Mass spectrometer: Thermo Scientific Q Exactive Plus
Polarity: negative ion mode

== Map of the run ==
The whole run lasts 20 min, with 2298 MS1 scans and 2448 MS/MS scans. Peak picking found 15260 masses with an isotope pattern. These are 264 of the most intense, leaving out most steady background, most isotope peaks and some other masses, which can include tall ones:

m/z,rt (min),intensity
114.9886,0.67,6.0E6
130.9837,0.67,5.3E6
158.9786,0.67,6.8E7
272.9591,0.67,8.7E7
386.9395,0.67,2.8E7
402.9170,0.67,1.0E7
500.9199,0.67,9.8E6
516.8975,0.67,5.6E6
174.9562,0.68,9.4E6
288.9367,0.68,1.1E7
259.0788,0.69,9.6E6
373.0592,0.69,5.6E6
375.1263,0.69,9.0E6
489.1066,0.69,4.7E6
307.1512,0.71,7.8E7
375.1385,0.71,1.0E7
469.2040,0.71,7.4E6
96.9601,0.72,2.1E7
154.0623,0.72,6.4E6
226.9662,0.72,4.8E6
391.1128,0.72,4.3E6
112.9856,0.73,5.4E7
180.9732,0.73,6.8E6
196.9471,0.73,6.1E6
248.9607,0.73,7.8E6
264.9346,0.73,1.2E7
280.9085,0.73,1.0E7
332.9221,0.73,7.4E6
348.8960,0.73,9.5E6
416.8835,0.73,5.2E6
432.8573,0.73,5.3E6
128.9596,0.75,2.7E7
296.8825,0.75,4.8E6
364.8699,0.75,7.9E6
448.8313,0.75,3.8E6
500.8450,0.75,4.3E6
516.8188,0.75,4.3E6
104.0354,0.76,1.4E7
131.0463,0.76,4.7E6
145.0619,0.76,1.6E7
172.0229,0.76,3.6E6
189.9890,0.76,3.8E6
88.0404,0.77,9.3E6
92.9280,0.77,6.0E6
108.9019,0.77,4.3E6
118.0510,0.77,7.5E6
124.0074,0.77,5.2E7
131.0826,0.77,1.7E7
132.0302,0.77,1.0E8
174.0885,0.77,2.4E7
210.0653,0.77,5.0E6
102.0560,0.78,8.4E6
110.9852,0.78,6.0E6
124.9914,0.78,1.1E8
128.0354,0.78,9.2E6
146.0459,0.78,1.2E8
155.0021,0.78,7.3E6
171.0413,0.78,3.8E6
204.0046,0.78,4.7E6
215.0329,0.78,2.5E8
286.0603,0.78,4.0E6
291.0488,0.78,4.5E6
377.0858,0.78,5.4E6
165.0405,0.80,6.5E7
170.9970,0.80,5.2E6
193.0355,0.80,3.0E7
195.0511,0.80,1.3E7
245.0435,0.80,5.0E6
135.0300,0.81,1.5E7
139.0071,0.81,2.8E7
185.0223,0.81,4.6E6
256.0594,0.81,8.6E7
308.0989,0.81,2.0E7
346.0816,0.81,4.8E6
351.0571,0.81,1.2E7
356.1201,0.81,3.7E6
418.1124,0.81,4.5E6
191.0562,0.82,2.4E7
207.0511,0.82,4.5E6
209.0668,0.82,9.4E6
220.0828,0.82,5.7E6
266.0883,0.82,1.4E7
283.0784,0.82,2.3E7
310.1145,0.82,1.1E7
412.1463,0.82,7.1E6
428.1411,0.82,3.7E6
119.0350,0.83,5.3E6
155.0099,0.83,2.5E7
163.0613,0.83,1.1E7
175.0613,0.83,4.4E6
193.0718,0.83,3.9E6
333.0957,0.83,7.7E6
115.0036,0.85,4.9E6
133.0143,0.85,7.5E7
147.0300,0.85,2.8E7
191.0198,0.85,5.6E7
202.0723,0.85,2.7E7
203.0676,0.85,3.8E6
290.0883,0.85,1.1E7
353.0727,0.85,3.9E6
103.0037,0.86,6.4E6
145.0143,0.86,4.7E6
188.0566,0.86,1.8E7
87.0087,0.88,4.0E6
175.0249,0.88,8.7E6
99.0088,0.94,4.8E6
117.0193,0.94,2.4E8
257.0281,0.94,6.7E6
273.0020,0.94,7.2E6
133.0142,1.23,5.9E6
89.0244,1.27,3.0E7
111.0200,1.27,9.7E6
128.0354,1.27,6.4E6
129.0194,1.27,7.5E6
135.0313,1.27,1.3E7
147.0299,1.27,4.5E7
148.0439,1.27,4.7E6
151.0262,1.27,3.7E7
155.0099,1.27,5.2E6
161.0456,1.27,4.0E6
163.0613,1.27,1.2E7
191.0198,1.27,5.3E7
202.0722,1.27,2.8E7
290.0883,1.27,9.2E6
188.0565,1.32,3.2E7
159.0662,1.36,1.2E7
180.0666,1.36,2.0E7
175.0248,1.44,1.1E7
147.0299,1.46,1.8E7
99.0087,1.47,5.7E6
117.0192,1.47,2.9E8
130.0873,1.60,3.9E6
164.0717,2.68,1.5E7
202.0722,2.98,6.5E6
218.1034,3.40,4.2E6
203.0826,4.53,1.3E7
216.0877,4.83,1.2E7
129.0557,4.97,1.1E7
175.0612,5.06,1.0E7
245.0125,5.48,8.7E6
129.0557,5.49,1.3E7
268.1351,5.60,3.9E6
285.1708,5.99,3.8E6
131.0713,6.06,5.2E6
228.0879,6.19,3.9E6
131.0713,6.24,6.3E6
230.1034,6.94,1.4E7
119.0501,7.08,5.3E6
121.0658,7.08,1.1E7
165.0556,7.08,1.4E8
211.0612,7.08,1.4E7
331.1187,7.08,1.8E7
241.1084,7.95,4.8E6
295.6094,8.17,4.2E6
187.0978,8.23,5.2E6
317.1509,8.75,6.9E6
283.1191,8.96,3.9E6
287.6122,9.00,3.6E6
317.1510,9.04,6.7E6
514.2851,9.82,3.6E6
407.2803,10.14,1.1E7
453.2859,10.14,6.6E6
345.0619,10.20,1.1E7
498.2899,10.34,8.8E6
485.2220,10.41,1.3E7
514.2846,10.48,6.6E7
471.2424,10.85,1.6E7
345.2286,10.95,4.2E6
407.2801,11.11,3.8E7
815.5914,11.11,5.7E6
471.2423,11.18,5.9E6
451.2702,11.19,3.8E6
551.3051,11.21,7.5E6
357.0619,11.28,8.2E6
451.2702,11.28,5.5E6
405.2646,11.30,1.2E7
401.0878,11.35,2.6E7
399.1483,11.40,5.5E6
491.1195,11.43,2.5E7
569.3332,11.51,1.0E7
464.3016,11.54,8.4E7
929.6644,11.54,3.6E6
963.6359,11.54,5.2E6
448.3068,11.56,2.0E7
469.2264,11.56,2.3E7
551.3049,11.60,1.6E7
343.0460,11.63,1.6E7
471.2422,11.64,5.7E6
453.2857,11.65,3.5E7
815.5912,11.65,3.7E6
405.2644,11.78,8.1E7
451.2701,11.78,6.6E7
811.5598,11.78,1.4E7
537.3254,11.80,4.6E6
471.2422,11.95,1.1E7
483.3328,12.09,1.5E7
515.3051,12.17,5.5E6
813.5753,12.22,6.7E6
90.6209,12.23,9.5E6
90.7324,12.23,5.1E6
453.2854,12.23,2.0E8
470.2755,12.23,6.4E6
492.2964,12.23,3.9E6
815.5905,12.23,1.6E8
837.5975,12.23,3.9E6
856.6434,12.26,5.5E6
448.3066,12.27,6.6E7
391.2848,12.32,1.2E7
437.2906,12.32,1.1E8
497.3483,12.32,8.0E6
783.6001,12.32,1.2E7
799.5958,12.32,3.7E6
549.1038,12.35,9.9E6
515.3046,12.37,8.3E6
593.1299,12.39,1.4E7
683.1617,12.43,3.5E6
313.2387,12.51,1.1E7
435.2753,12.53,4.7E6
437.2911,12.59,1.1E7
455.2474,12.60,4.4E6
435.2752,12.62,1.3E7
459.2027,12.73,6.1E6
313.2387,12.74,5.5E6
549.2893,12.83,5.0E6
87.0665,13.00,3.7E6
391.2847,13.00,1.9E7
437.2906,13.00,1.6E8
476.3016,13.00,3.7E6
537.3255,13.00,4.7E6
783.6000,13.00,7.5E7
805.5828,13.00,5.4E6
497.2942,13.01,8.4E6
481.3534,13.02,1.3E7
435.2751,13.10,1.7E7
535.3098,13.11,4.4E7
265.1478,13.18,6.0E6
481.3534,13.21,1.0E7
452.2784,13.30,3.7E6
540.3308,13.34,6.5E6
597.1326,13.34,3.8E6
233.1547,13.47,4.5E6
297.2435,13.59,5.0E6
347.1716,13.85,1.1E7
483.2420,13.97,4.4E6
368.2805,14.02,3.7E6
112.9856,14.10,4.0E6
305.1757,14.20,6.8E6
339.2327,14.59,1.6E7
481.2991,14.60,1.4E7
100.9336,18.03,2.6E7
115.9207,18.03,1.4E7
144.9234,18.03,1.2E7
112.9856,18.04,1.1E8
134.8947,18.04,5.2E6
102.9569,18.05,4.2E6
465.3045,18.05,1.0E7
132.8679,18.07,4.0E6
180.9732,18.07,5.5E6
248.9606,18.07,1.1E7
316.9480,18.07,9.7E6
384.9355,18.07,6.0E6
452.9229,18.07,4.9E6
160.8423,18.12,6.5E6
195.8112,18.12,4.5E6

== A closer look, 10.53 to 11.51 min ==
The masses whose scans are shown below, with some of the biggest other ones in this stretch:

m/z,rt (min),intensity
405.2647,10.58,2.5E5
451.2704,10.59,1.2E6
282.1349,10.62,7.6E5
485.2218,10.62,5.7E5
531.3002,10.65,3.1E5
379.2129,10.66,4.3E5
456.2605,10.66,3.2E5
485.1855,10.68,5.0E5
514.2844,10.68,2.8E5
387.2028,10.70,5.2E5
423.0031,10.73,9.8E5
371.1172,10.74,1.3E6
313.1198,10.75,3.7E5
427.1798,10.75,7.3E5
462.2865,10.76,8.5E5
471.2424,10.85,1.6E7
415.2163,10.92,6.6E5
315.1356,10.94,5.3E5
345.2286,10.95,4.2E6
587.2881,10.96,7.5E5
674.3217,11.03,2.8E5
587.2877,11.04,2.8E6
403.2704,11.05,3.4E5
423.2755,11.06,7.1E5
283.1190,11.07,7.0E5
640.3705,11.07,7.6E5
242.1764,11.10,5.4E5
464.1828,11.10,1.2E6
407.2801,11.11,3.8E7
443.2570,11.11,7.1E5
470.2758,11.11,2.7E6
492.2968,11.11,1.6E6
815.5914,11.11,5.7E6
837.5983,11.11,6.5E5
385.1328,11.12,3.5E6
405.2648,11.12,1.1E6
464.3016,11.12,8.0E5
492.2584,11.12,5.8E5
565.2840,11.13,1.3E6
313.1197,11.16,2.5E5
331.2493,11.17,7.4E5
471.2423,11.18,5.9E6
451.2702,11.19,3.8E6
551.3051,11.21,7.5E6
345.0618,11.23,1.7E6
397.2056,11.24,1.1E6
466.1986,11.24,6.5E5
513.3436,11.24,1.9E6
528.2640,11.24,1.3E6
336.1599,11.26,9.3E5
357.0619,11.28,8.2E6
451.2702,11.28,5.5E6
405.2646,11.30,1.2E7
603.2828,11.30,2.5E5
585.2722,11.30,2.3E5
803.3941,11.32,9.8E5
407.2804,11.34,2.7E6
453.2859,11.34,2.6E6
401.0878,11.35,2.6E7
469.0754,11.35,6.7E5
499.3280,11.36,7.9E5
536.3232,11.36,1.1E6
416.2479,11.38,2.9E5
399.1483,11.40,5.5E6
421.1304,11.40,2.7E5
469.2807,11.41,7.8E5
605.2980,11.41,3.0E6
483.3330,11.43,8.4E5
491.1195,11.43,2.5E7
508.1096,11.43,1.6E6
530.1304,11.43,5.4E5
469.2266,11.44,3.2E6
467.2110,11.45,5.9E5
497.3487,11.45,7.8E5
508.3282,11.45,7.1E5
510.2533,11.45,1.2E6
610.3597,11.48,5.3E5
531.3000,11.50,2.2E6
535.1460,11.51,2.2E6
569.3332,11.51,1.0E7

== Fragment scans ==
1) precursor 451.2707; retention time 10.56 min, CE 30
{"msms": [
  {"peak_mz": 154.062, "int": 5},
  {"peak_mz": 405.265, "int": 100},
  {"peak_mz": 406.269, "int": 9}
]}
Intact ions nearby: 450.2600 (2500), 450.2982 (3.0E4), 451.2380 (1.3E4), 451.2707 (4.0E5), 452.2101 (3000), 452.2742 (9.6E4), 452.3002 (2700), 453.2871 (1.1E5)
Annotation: The ion is C25H39O7-. Likely class: Steroids and steroid derivatives. A better scan would help confirm this.
Annotated peaks:
m/z 405.265 C24H37O5- (CH2O2 lost)

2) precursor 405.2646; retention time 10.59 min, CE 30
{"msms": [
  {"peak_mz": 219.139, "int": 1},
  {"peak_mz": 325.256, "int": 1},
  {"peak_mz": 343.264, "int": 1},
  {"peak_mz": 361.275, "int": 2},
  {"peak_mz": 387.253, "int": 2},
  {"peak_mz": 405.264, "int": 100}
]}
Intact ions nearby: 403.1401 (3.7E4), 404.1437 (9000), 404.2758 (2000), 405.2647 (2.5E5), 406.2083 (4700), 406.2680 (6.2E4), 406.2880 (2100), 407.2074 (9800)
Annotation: The ion is C24H37O5-.
Annotated peaks:
m/z 219.139 C14H19O2- (C10H18O3 lost)
m/z 343.264 C23H35O2- (CH2O3 lost)
m/z 361.275 C23H37O3- (CO2 lost)
m/z 387.253 C24H35O4- (H2O lost)
m/z 405.264 precursor

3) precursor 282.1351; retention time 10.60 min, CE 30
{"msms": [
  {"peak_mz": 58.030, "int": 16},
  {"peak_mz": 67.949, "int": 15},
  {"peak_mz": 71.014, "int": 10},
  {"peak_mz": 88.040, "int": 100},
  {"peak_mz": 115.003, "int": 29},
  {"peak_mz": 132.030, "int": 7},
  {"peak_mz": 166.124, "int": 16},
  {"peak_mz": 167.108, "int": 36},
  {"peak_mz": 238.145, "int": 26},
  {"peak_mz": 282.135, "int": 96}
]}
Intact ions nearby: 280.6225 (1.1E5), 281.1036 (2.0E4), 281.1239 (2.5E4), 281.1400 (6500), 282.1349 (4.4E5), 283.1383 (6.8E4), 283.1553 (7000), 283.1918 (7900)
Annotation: Likely formula C14H21NO5 ([M-H]-, ion C14H20NO5-). Likely class: Carboxylic acids and derivatives.
Annotated peaks:
m/z 58.030 C2H4NO-
m/z 71.014 C3H3O2-
m/z 88.040 C3H6NO2- (C11H14O3 lost)
m/z 115.003 C4H3O4- (C10H17NO lost)
m/z 132.030 C4H6NO4- (C10H14O lost)
m/z 166.124 C10H16NO- (C4H4O4 lost)
m/z 167.108 C10H15O2- (C4H5NO3 lost)
m/z 238.145 C13H20NO3- (CO2 lost)
m/z 282.135 precursor

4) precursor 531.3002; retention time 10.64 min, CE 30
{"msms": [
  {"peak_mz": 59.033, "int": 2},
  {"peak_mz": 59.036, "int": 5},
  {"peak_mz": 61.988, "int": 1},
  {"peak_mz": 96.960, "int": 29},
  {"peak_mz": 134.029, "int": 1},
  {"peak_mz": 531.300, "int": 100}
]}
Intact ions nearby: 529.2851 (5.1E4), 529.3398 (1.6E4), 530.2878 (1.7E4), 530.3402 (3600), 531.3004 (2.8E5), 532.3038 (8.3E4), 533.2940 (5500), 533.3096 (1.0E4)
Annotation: Likely formula C27H48O8S ([M-H]-, ion C27H47O8S-). Likely class: Steroids and steroid derivatives.
Annotated peaks:
m/z 96.960 HO4S-
m/z 531.300 precursor
Candidates for C27H48O8S [M-H]-, with the chance of each:
CC(C)C(O)CCC(C)C1CC(OS(=O)(=O)O)C2C3CC(O)C4(O)CC(O)CCC4(C)C3CCC12C (0.15)
5b-Cyprinol sulfate, CC(CCCC(CO)COS(=O)(=O)O)C1CCC2C3C(O)CC4CC(O)CCC4(C)C3CC(O)C12C (0.09)
CC(C)CCCC(C)C1C(OS(=O)(=O)O)C(O)C2C3CC(O)C4(O)CC(O)CCC4(C)C3CCC21C (0.07)
CC(CCCC(C)C1CC(O)C2C3CC(O)C4(O)CC(O)CCC4(C)C3CCC12C)COS(=O)(=O)O (0.04)
CC(CO)CCCC(C)C1CC(OS(=O)(=O)O)C2C3CC(O)C4(O)CC(O)CCC4(C)C3CCC12C (0.04)
none of these (0.61)

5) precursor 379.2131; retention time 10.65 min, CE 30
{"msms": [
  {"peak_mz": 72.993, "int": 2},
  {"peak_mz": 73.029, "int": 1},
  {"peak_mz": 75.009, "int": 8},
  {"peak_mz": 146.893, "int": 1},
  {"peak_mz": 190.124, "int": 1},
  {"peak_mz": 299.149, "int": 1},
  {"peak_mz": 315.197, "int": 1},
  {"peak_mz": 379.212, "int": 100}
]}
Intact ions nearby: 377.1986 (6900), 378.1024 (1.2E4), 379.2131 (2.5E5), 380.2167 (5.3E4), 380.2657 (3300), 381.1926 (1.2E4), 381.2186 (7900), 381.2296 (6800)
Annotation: The ion is C21H31O6-. Likely class: Steroids and steroid derivatives.
Annotated peaks:
m/z 72.993 C2HO3-
m/z 73.029 C3H5O2-
m/z 75.009 C2H3O3-
m/z 315.197 C20H27O3- (CH2O2 + H2O lost)
m/z 379.212 precursor
Candidates for C21H32O6 [M-H]-, with the chance of each:
CC12CCC(O)CC1CCC1C2C(=O)CC2(C)C1CCC2(O)C(O)C(=O)O (0.36)
none of these (0.64)

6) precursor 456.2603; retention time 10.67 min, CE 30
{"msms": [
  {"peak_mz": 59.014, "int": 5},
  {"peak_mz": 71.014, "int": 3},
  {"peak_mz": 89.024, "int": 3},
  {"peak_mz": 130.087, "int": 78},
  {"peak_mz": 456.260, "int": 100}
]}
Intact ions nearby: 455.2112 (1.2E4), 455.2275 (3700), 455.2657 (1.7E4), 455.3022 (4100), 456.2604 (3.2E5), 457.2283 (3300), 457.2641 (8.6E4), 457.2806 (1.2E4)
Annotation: Ion formula probably C23H38NO8-. Likely class: Carboxylic acids and derivatives.
Annotated peaks:
m/z 59.014 C2H3O2-
m/z 130.087 C6H12NO2-
m/z 456.260 precursor

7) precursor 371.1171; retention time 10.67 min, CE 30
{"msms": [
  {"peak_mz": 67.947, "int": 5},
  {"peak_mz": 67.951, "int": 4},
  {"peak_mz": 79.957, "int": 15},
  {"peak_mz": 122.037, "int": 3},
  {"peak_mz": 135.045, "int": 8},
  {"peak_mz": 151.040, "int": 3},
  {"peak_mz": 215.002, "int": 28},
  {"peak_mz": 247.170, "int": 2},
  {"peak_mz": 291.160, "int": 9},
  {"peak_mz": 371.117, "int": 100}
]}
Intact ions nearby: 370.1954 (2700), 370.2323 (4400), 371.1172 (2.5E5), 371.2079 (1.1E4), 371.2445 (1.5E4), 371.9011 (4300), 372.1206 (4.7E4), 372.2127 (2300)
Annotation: Likely formula C17H24O7S ([M-H]-, ion C17H23O7S-).
Annotated peaks:
m/z 122.037 C7H6O2-•
m/z 135.045 C8H7O2-
m/z 151.040 C8H7O3-
m/z 215.002 C8H7O5S- (C9H16O2 lost)
m/z 247.170 C16H23O2- (CO5S lost)
m/z 291.160 C17H23O4- (SO3 lost)
m/z 371.117 precursor
Candidates for C17H24O7S [M-H]-, with the chance of each:
Cc1cc(OS(=O)(=O)O)cc2c1OC(C)(CCCC(C)C(=O)O)CC2 (in silico) (0.11)
none of these (0.89)

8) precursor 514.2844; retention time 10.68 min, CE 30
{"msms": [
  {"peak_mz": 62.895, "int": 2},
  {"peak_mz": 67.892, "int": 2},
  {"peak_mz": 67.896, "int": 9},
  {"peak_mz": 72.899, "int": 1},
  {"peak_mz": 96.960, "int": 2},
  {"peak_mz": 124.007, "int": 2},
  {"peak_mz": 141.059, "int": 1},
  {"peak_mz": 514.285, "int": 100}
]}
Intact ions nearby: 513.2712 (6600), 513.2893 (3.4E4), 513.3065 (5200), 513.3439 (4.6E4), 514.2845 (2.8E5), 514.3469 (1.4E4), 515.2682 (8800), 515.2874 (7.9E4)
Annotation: Ion formula probably C26H44NO7S-. A better scan would help confirm this.

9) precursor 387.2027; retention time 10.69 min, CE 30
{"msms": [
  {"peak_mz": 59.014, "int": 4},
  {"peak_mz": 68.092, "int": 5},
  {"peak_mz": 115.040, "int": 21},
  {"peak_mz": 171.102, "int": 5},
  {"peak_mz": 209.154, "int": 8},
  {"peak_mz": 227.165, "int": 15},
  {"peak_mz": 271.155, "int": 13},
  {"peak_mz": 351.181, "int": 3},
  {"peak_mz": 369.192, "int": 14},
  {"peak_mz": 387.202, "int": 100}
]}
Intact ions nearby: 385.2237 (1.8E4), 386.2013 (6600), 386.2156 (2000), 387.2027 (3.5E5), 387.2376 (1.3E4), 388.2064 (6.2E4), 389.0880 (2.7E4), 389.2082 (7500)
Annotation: Likely formula C19H32O8 ([M-H]-, ion C19H31O8-). Likely class: Fatty Acyls.
Annotated peaks:
m/z 59.014 C2H3O2-
m/z 115.040 C5H7O3-
m/z 171.102 C9H15O3-
m/z 209.154 C13H21O2- (C6H10O6 lost)
m/z 227.165 C13H23O3- (C6H8O5 lost)
m/z 271.155 C14H23O5- (C5H8O3 lost)
m/z 351.181 C19H27O6- (2 H2O lost)
m/z 369.192 C19H29O7- (H2O lost)
m/z 387.202 precursor

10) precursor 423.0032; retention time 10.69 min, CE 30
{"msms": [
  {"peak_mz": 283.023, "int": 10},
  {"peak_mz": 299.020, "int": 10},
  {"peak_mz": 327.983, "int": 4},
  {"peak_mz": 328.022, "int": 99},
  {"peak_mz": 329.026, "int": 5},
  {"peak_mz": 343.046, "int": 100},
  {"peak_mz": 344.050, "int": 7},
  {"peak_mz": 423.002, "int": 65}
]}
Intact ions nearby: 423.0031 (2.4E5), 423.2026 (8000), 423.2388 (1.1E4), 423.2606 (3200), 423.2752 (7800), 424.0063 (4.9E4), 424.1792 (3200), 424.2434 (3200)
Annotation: Likely formula C17H12O11S ([M-H]-, ion C17H11O11S-).
Annotated peaks:
m/z 343.046 C17H11O8- (SO3 lost)
m/z 423.002 precursor

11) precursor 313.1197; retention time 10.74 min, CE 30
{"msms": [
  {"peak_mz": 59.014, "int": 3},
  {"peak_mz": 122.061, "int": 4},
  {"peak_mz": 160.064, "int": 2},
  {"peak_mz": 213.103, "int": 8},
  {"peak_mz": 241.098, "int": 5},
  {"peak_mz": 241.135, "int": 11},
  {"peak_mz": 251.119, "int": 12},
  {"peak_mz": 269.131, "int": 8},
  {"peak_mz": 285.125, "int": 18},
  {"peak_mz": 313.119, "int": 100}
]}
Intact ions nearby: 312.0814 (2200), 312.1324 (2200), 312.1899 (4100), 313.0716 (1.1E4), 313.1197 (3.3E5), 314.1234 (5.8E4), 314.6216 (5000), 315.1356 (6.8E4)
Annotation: Likely formula C17H18N2O4 ([M-H]-, ion C17H17N2O4-).
Annotated peaks:
m/z 59.014 C2H3O2-
m/z 122.061 C7H8NO- (C10H9NO3 lost)
m/z 160.064 C9H8N2O-•
m/z 213.103 C13H13N2O- (C4H4O3 lost)
m/z 241.098 C14H13N2O2- (C3H4O2 lost)
m/z 241.135 C15H17N2O- (C2O3 lost)
m/z 251.119 C16H15N2O- (CH2O3 lost)
m/z 285.125 C16H17N2O3- (CO lost)
m/z 313.119 precursor
Candidates for C17H18N2O4 [M-H]-, with the chance of each:
C=CC1=C(C)C(=O)NC1=Cc1[nH]c(C=O)c(CCC(=O)O)c1C (0.29)
C=CC1=C(C)C(=Cc2[nH]c(C=O)c(CCC(=O)O)c2C)NC1=O (0.15)
none of these (0.56)

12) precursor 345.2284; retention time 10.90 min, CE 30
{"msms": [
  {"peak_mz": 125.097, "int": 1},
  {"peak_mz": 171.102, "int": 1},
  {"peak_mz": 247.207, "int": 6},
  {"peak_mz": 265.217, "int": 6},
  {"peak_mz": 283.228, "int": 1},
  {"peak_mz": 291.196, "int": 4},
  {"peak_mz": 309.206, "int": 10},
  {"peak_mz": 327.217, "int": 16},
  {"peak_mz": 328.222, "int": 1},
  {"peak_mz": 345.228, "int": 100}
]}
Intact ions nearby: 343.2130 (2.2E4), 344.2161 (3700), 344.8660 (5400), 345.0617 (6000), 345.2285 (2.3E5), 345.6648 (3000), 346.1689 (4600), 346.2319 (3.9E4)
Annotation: Likely formula C18H34O6 ([M-H]-, ion C18H33O6-). Likely class: Fatty Acyls.
Annotated peaks:
m/z 125.097 C8H13O-
m/z 171.102 C9H15O3- (C9H18O3 lost)
m/z 247.207 C17H27O-
m/z 265.217 C17H29O2- (CH4O4 lost)
m/z 283.228 C17H31O3- (CH2O3 lost)
m/z 291.196 C18H27O3- (3 H2O lost)
m/z 309.206 C18H29O4- (2 H2O lost)
m/z 327.217 C18H31O5- (H2O lost)
m/z 345.228 precursor

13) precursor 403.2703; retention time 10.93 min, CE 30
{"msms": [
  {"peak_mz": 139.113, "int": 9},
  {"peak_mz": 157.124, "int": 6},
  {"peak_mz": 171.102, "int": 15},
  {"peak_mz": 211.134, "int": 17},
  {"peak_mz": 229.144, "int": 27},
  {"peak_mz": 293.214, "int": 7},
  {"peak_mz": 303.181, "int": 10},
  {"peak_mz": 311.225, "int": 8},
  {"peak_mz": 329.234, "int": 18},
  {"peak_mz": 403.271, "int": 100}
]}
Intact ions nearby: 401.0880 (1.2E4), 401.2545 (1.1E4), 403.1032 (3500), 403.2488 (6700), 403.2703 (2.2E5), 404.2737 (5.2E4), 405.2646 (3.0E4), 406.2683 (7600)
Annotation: The ion is C21H39O7-. Likely class: Fatty Acyls.
Annotated peaks:
m/z 139.113 C9H15O-
m/z 157.124 C9H17O2-
m/z 171.102 C9H15O3-
m/z 211.134 C12H19O3- (C9H20O4 lost)
m/z 229.144 C12H21O4- (C9H18O3 lost)
m/z 303.181 C15H27O6- (C6H12O lost)
m/z 403.271 precursor

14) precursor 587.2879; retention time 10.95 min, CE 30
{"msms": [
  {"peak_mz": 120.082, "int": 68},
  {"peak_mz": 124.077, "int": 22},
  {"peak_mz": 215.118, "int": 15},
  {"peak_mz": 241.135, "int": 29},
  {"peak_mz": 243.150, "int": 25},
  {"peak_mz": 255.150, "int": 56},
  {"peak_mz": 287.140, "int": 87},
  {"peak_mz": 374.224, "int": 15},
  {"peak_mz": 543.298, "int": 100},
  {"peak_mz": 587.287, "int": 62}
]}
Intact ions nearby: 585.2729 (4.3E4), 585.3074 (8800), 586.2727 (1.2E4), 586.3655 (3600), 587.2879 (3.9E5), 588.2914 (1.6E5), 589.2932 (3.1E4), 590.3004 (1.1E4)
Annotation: Likely formula C33H40N4O6 ([M-H]-, ion C33H39N4O6-). Likely class: Tetrapyrroles and derivatives.
Annotated peaks:
m/z 120.082 C8H10N-
m/z 124.077 C7H10NO-
m/z 215.118 C13H15N2O-
m/z 241.135 C15H17N2O-
m/z 243.150 C15H19N2O-
m/z 255.150 C16H19N2O-
m/z 287.140 C16H19N2O3-
m/z 374.224 C24H28N3O-
m/z 543.298 C32H39N4O4- (CO2 lost)
m/z 587.287 precursor
Candidates for C33H40N4O6 [M-H]-, with the chance of each:
CCC1=C(C)C(C=c2[nH]c(=Cc3[nH]c(CC4NC(=O)C(C)=C4CC)c(C)c3CCC(=O)O)c(CCC(=O)O)c2C)=NC1=O (0.26)
C=CC1=C(C)C(=O)NC1Cc1[nH]c(Cc2[nH]c3c(c2C)C(=O)CC3=C2NC(C(=O)O)C(C)C2CCC(=O)O)c(CC)c1C (0.07)
CCC1=C(C)C(=O)NC1=Cc1[nH]c(Cc2[nH]c(C=C3NC(=O)C(C)=C3CC)c(CCC(=O)O)c2C)c(C)c1CCC(=O)O (0.04)
none of these (0.63)

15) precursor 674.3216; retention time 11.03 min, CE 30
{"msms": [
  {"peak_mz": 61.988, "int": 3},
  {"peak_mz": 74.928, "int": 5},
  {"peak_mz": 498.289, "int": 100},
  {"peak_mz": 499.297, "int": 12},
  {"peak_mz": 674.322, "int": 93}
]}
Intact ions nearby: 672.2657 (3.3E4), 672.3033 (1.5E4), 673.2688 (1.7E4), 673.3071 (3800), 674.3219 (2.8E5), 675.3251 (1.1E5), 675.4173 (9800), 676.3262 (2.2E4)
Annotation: Ion formula probably C32H52NO12S-.
Annotated peaks:
m/z 498.289 C26H44NO6S- (C6H8O6 lost)
m/z 499.297 C26H45NO6S-•
m/z 674.322 precursor
Candidates for C32H53NO12S [M-H]-, with the chance of each:
CC(CCC(=O)NCCS(=O)(=O)O)C1CCC2C3CCC4CC(OC5OC(C(=O)O)C(O)C(O)C5O)CCC4(C)C3CC(O)C12C (0.13)
CC(CCC(=O)NCCS(=O)(=O)O)C1CCC2C3CC(O)C4CC(OC5OC(C(=O)O)C(O)C(O)C5O)CCC4(C)C3CCC12C (0.05)
none of these (0.82)

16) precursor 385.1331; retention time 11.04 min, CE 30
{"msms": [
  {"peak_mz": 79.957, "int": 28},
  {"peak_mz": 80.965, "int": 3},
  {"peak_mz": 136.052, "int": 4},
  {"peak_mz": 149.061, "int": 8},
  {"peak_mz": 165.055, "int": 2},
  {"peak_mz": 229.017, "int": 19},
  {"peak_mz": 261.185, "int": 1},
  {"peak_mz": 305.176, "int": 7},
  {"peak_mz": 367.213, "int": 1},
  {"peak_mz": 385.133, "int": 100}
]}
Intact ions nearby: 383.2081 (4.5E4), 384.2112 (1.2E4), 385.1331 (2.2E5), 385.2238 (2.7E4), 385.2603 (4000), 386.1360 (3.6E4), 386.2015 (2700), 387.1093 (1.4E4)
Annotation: Likely formula C18H26O7S ([M-H]-, ion C18H25O7S-). Likely class: Benzopyrans.
Annotated peaks:
m/z 80.965 HO3S-
m/z 136.052 C8H8O2-•
m/z 149.061 C9H9O2-
m/z 165.055 C9H9O3-
m/z 229.017 C9H9O5S- (C9H16O2 lost)
m/z 261.185 C17H25O2- (CO5S lost)
m/z 305.176 C18H25O4- (SO3 lost)
m/z 385.133 precursor
Candidates for C18H26O7S [M-H]-, with the chance of each:
Cc1c(OS(=O)(=O)O)cc2c(c1C)OC(C)(CCCC(C)C(=O)O)CC2 (in silico) (0.20)
none of these (0.80)

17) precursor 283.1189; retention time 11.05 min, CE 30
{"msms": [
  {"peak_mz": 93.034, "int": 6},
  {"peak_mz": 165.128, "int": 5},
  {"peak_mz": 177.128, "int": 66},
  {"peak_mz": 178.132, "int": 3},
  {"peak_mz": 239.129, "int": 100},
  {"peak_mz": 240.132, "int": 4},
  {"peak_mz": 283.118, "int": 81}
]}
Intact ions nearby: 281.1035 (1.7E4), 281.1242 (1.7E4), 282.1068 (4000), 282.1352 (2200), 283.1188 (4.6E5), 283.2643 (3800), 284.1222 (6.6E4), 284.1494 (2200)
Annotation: Likely formula C14H20O6 ([M-H]-, ion C14H19O6-).
Annotated peaks:
m/z 93.034 C6H5O- (C8H14O5 lost)
m/z 165.128 C11H17O- (C3H2O5 lost)
m/z 177.128 C12H17O- (C2H2O5 lost)
m/z 239.129 C13H19O4- (CO2 lost)
m/z 283.118 precursor
Candidates for C14H20O6 [M-H]-, with the chance of each:
Cc1c(CCCC(C)O)oc(CCC(=O)O)c1C(=O)O (0.15)
Rhytismatone A, CCCCCCCC(O)=C1C(=O)CC(C(=O)O)OC1=O (0.14)
CCCCCCC1OC(=O)C2C(CC(=O)O)C(=O)OC12 (in silico) (0.06)
none of these (0.65)

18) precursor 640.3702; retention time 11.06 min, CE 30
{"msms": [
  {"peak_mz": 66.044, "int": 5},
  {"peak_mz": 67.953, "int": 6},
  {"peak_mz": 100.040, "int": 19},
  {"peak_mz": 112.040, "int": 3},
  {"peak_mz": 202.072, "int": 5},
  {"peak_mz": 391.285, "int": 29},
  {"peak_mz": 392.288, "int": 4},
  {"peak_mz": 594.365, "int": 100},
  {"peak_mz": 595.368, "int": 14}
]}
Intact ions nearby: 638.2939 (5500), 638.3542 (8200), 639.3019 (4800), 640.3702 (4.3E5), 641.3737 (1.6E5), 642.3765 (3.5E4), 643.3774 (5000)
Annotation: The ion is C33H54NO11-. Likely class: Steroids and steroid derivatives.
Annotated peaks:
m/z 100.040 C4H6NO2-
m/z 202.072 C8H12NO5-
m/z 391.285 C24H39O4-
m/z 594.365 C32H52NO9- (CH2O2 lost)

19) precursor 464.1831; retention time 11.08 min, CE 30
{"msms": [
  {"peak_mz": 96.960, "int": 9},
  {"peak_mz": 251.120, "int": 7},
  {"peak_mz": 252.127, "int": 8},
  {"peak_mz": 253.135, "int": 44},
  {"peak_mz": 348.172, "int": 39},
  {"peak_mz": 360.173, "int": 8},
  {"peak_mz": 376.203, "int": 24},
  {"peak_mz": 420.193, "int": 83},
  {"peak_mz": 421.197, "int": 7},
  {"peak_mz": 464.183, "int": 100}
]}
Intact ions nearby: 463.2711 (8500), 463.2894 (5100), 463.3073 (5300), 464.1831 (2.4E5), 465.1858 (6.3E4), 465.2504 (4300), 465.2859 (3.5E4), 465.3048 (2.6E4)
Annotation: Likely formula C25H27N3O6 ([M-H]-, ion C25H26N3O6-). Likely class: Tetrapyrroles and derivatives.
Annotated peaks:
m/z 251.120 C16H15N2O-
m/z 253.135 C16H17N2O-
m/z 348.172 C21H22N3O2- (C4H4O4 lost)
m/z 360.173 C24H24O3-•
m/z 376.203 C23H26N3O2- (C2O4 lost)
m/z 420.193 C24H26N3O4- (CO2 lost)
m/z 464.183 precursor
Candidates for C25H27N3O6 [M-H]-, with the chance of each:
Uroerythrin, C=CC1=C(C)C(=O)N=C1C=c1[nH]c(=Cc2[nH]c(O)c(C)c2CCC(=O)O)c(CCC(=O)O)c1C (0.43)
C=CC1=C(C)C(C=c2[nH]c(=Cc3[nH]c(O)c(C)c3CCC(=O)O)c(CCC(=O)O)c2C)=NC1=O (0.23)
none of these (0.34)

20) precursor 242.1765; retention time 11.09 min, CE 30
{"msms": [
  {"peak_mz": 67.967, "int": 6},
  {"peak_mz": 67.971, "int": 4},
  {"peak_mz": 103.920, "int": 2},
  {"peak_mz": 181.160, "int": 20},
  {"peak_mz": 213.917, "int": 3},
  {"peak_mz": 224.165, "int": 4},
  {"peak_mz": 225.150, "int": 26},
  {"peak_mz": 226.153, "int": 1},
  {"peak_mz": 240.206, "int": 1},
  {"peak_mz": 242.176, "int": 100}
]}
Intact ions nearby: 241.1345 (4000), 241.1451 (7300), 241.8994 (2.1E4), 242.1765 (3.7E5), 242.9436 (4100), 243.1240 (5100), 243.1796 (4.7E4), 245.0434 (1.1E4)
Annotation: Ion formula probably C13H24NO3-. This spectrum alone may not be enough to confirm it.
Annotated peaks:
m/z 181.160 C12H21O- (CH3NO2 lost)
m/z 224.165 C13H22NO2- (H2O lost)
m/z 225.150 C13H21O3- (NH3 lost)
m/z 242.176 precursor

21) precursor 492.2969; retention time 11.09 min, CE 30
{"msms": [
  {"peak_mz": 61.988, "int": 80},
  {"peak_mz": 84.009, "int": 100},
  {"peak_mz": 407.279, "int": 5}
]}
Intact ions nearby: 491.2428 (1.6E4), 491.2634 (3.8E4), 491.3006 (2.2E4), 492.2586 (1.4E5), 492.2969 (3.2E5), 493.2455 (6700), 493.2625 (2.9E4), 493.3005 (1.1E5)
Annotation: Level 4: C27H42NO7-.
Annotated peaks:
m/z 84.009 C3H2NO2-
m/z 407.279 C24H39O5- (C3H3NO2 lost)

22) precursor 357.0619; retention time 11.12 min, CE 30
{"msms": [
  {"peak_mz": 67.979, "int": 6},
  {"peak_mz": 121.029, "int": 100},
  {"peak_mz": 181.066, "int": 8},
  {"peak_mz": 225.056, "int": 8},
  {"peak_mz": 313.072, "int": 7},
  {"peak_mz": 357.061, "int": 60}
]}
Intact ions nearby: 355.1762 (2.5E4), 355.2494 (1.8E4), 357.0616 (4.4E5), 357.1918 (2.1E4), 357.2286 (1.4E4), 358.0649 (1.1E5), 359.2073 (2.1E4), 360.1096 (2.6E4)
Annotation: Likely formula C18H14O8 ([M-H]-, ion C18H13O8-).
Annotated peaks:
m/z 121.029 C7H5O2-
m/z 181.066 C13H9O- (C5H4O7 lost)
m/z 225.056 C14H9O3- (C4H4O5 lost)
m/z 313.072 C17H13O6- (CO2 lost)
m/z 357.061 precursor

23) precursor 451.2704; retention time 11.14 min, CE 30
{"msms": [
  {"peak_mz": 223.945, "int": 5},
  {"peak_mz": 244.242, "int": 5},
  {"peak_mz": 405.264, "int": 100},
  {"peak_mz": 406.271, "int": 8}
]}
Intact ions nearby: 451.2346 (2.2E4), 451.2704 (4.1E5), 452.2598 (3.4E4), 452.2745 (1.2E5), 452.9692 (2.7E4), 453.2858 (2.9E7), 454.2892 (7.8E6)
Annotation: The ion is C25H39O7-.
Annotated peaks:
m/z 405.264 C24H37O5- (CH2O2 lost)

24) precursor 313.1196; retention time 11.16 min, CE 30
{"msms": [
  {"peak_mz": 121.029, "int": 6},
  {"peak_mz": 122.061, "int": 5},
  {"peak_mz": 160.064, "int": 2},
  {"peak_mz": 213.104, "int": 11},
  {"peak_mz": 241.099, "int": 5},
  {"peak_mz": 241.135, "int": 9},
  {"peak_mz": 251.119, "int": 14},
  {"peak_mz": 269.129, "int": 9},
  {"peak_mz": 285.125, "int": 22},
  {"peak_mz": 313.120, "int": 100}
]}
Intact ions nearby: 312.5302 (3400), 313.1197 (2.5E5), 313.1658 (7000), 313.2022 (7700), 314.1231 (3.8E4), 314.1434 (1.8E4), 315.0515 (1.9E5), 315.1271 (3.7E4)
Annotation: Likely formula C17H18N2O4 ([M-H]-, ion C17H17N2O4-).
Annotated peaks:
m/z 121.029 C7H5O2- (C10H12N2O2 lost)
m/z 122.061 C7H8NO- (C10H9NO3 lost)
m/z 160.064 C9H8N2O-•
m/z 213.104 C13H13N2O- (C4H4O3 lost)
m/z 241.099 C14H13N2O2- (C3H4O2 lost)
m/z 241.135 C15H17N2O- (C2O3 lost)
m/z 251.119 C16H15N2O- (CH2O3 lost)
m/z 269.129 C16H17N2O2- (CO2 lost)
m/z 285.125 C16H17N2O3- (CO lost)
m/z 313.120 precursor

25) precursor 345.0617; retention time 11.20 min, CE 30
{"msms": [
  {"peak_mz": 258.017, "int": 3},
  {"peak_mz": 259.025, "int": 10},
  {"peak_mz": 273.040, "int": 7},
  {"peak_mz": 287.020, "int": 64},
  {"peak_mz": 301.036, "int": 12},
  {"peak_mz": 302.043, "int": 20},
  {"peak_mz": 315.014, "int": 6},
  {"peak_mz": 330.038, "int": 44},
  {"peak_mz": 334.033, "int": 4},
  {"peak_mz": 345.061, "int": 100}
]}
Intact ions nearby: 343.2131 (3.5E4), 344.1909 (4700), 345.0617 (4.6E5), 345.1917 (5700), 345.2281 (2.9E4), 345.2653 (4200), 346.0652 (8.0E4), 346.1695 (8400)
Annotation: Formula C17H14O8, ion [M-H]-. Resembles Quercetagetin 3,3'-dimethyl ether (COc1cc(-c2oc3cc(O)c(O)c(O)c3c(=O)c2OC)ccc1O) but not peak for peak; possibly an isomer. Ambiguous: Gossypetin 3,3'-dimethyl ether-1 (COc1cc(-c2oc3c(O)c(O)cc(O)c3c(=O)c2OC)ccc1O) fits too. Class: Flavonoids.
Annotated peaks:
m/z 273.040 C14H9O6- (C3H4O2 lost)
m/z 301.036 C15H9O7- (C2H4O lost)
m/z 302.043 C15H10O7-•
m/z 330.038 C16H10O8-•
m/z 345.061 precursor

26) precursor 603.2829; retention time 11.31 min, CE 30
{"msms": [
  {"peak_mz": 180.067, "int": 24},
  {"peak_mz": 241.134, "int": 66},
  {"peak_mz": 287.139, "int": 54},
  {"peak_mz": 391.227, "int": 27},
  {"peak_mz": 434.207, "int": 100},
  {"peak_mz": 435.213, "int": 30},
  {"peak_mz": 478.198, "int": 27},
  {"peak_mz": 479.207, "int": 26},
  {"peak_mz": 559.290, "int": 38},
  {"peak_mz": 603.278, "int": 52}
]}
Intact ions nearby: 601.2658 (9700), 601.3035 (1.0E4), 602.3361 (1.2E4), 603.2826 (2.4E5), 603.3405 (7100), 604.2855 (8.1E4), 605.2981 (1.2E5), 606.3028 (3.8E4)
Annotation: Ion formula probably C33H39N4O7-. This ion alone may not settle the call.
Annotated peaks:
m/z 180.067 C9H10NO3-
m/z 241.134 C15H17N2O-
m/z 287.139 C16H19N2O3-
m/z 391.227 C26H31O3-
m/z 434.207 C22H30N2O7-•
m/z 478.198 C26H28N3O6- (C7H11NO lost)
m/z 479.207 C28H31O7- (C5H8N4 lost)
m/z 559.290 C32H39N4O5- (CO2 lost)
m/z 603.278 precursor

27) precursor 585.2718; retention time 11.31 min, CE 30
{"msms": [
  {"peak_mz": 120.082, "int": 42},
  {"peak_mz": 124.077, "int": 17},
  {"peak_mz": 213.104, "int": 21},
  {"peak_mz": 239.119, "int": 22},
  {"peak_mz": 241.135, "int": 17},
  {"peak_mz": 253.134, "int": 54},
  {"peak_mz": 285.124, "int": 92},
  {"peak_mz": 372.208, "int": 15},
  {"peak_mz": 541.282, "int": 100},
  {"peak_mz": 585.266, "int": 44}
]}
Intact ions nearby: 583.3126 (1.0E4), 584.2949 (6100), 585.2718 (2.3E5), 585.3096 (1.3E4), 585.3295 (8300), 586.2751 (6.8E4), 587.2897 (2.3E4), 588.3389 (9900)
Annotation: Likely formula C33H38N4O6 ([M-H]-, ion C33H37N4O6-). Likely class: Tetrapyrroles and derivatives.
Annotated peaks:
m/z 120.082 C8H10N-
m/z 124.077 C7H10NO-
m/z 213.104 C13H13N2O-
m/z 239.119 C15H15N2O-
m/z 241.135 C15H17N2O-
m/z 253.134 C16H17N2O-
m/z 285.124 C16H17N2O3-
m/z 372.208 C24H26N3O-
m/z 541.282 C32H37N4O4- (CO2 lost)
m/z 585.266 precursor

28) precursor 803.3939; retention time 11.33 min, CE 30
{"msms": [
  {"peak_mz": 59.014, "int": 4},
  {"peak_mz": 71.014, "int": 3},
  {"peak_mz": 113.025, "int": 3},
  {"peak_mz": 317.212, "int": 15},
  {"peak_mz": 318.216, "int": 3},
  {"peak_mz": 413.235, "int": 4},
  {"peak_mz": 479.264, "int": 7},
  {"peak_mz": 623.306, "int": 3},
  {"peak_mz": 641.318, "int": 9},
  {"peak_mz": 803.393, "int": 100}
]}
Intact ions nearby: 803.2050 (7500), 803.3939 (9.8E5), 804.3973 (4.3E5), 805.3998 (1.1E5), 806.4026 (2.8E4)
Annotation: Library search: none. Formula: undetermined.

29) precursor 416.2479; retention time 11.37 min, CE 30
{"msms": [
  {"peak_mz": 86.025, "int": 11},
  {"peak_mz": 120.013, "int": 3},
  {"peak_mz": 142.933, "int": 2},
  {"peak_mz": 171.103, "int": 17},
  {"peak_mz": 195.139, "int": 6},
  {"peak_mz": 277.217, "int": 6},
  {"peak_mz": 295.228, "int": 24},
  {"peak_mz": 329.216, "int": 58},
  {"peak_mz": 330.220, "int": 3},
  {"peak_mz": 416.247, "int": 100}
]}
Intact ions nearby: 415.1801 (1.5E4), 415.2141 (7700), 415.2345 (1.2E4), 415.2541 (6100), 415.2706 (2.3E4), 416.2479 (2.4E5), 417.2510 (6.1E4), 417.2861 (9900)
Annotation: Likely formula C21H39NO5S ([M-H]-, ion C21H38NO5S-). Likely class: Fatty Acyls.
Annotated peaks:
m/z 86.025 C3H4NO2-
m/z 120.013 C3H6NO2S-
m/z 171.103 C9H15O3-
m/z 195.139 C12H19O2-
m/z 277.217 C18H29O2- (C3H9NO3S lost)
m/z 295.228 C18H31O3- (C3H7NO2S lost)
m/z 329.216 C18H33O3S- (C3H5NO2 lost)
m/z 416.247 precursor

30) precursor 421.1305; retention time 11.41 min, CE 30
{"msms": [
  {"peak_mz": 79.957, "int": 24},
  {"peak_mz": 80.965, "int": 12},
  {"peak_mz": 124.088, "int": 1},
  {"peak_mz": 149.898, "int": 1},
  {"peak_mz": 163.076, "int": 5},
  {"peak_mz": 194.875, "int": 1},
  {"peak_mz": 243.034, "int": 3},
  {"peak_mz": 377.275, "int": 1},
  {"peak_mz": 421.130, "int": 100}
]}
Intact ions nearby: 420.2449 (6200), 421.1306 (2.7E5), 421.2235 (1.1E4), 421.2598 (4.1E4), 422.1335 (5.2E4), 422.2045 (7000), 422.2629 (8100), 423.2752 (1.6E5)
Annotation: Likely formula C19H28O7S ([M+Na-2H]-, ion C19H26NaO7S-). Likely class: Benzopyrans. This ion alone may not settle the call.
Annotated peaks:
m/z 80.965 HO3S-
m/z 163.076 C10H11O2-
m/z 243.034 C10H11O5S- (C9H15NaO2 lost)
m/z 421.130 precursor

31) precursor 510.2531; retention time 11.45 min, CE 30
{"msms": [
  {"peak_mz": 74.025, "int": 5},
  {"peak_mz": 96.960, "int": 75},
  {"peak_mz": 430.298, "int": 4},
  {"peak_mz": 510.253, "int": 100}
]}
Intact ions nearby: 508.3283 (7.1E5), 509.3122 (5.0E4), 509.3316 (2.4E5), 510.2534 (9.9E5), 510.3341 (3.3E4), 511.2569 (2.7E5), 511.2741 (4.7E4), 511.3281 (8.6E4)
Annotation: Likely formula C26H41NO7S ([M-H]-, ion C26H40NO7S-). Likely class: Steroids and steroid derivatives.
Annotated peaks:
m/z 74.025 C2H4NO2-
m/z 96.960 HO4S-
m/z 510.253 precursor
Candidates for C26H41NO7S [M-H]-, with the chance of each:
CC(CCC(=O)NCC(=O)O)C1CCC2C3CC=C4CC(OS(=O)(=O)O)CCC4(C)C3CCC12C (0.49)
none of these (0.51)

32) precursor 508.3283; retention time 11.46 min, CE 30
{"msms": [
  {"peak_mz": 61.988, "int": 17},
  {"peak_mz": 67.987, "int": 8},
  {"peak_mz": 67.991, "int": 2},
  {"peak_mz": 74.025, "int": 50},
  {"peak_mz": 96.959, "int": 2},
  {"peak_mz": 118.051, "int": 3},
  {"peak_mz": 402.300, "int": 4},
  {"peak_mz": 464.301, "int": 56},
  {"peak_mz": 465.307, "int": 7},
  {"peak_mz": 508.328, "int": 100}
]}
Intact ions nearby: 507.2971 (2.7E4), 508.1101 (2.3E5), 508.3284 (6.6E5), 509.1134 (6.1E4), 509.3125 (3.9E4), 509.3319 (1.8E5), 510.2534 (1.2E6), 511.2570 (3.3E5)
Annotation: The ion is C28H46NO7-. Likely class: Steroids and steroid derivatives.
Annotated peaks:
m/z 74.025 C2H4NO2-
m/z 118.051 C4H8NO3-
m/z 464.301 C26H42NO6- (C2H4O lost)
m/z 508.328 precursor

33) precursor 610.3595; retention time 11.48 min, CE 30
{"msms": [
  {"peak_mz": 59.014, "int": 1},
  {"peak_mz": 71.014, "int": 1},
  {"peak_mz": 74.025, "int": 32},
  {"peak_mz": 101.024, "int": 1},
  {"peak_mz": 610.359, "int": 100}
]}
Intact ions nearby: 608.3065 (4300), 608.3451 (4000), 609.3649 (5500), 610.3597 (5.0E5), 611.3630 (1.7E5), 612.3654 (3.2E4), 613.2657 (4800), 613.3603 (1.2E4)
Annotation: Likely formula C32H53NO10 ([M-H]-, ion C32H52NO10-). Likely class: Steroids and steroid derivatives.
Annotated peaks:
m/z 74.025 C2H4NO2-
m/z 610.359 precursor
Candidates for C32H53NO10 [M-H]-, with the chance of each:
CC(CCC(=O)NCC(=O)O)C1CCC2C3CCC4CC(OC5OC(CO)C(O)C(O)C5O)CCC4(C)C3CC(O)C12C (0.29)
CC(CCC(=O)NCC(=O)O)C1CCC2C3C(O)CC4CC(OC5OC(CO)C(O)C(O)C5O)CCC4(C)C3CCC12C (in silico) (0.07)
none of these (0.64)

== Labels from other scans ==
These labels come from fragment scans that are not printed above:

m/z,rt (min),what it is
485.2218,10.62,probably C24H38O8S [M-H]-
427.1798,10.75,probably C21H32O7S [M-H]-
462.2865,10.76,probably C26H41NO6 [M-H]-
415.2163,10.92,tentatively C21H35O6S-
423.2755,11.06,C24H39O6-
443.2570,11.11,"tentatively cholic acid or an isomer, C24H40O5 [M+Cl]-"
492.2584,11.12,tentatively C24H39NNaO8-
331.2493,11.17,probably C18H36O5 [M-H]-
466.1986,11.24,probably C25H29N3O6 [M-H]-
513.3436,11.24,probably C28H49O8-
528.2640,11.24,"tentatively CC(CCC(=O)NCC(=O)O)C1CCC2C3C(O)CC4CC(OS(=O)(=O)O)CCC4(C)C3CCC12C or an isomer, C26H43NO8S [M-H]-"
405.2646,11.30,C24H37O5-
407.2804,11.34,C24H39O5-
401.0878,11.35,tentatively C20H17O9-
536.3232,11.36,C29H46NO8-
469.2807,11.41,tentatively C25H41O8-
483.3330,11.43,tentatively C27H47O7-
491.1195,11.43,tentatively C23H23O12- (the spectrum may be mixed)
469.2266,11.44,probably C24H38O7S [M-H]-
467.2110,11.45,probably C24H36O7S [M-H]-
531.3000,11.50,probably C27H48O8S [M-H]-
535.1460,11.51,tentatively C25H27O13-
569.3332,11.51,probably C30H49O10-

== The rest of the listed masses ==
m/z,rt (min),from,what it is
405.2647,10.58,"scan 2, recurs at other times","C24H37O5- (perhaps background, or a peak's tail)"
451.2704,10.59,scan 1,probably C25H39O7-
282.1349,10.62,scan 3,probably C14H21NO5 [M-H]-
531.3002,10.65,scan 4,probably C27H48O8S [M-H]-
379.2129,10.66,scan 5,C21H31O6-
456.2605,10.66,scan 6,tentatively C23H38NO8-
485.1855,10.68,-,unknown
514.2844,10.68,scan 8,tentatively C26H44NO7S-
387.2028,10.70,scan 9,probably C19H32O8 [M-H]-
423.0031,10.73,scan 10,probably C17H12O11S [M-H]-
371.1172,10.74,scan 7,probably C17H24O7S [M-H]-
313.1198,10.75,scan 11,probably C17H18N2O4 [M-H]-
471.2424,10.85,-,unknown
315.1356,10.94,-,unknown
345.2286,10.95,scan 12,probably C18H34O6 [M-H]-
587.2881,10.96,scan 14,probably C33H40N4O6 [M-H]-
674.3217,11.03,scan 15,tentatively C32H52NO12S-
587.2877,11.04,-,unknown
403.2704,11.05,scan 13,C21H39O7-
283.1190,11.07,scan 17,probably C14H20O6 [M-H]-
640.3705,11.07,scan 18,C33H54NO11-
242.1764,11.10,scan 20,tentatively C13H24NO3-
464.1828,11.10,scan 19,probably C25H27N3O6 [M-H]-
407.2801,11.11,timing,probably [M-H]- of the molecule that gives 443.2570 (tentatively cholic acid or an isomer)
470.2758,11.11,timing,probably [M+NO3]- of the molecule that gives 443.2570 (tentatively cholic acid or an isomer)
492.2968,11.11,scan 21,C27H42NO7-
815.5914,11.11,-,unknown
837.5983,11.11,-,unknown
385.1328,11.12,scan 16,probably C18H26O7S [M-H]-
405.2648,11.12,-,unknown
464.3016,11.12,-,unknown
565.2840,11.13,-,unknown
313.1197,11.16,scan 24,probably C17H18N2O4 [M-H]-
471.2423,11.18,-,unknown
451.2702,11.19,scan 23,C25H39O7-
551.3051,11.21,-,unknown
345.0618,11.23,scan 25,"tentatively Quercetagetin 3,3'-dimethyl ether or an isomer, C17H14O8 [M-H]-"
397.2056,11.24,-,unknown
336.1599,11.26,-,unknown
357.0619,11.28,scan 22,probably C18H14O8 [M-H]-
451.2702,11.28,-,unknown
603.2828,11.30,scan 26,tentatively C33H39N4O7-
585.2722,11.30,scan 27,probably C33H38N4O6 [M-H]-
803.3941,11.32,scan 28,unknown
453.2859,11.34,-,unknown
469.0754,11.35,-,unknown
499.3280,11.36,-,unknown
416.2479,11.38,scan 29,probably C21H39NO5S [M-H]-
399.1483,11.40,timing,probably [M-H]- of the molecule that gives 421.1304 (C19H28O7S)
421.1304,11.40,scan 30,probably C19H28O7S [M+Na-2H]-
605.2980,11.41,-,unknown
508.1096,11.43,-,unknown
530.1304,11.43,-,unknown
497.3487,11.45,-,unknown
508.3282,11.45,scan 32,C28H46NO7-
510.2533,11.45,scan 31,probably C26H41NO7S [M-H]-
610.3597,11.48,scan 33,probably C32H53NO10 [M-H]-

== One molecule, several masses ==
- At 11.11 min, 3 masses probably come from one molecule, tentatively cholic acid or an isomer (C24H40O5): 443.2570 [M+Cl]-, 407.2801 [M-H]- and 470.2758 [M+NO3]-.
- At 11.40 min, 2 masses probably come from one molecule, C19H28O7S: 421.1304 [M+Na-2H]- and 399.1483 [M-H]-.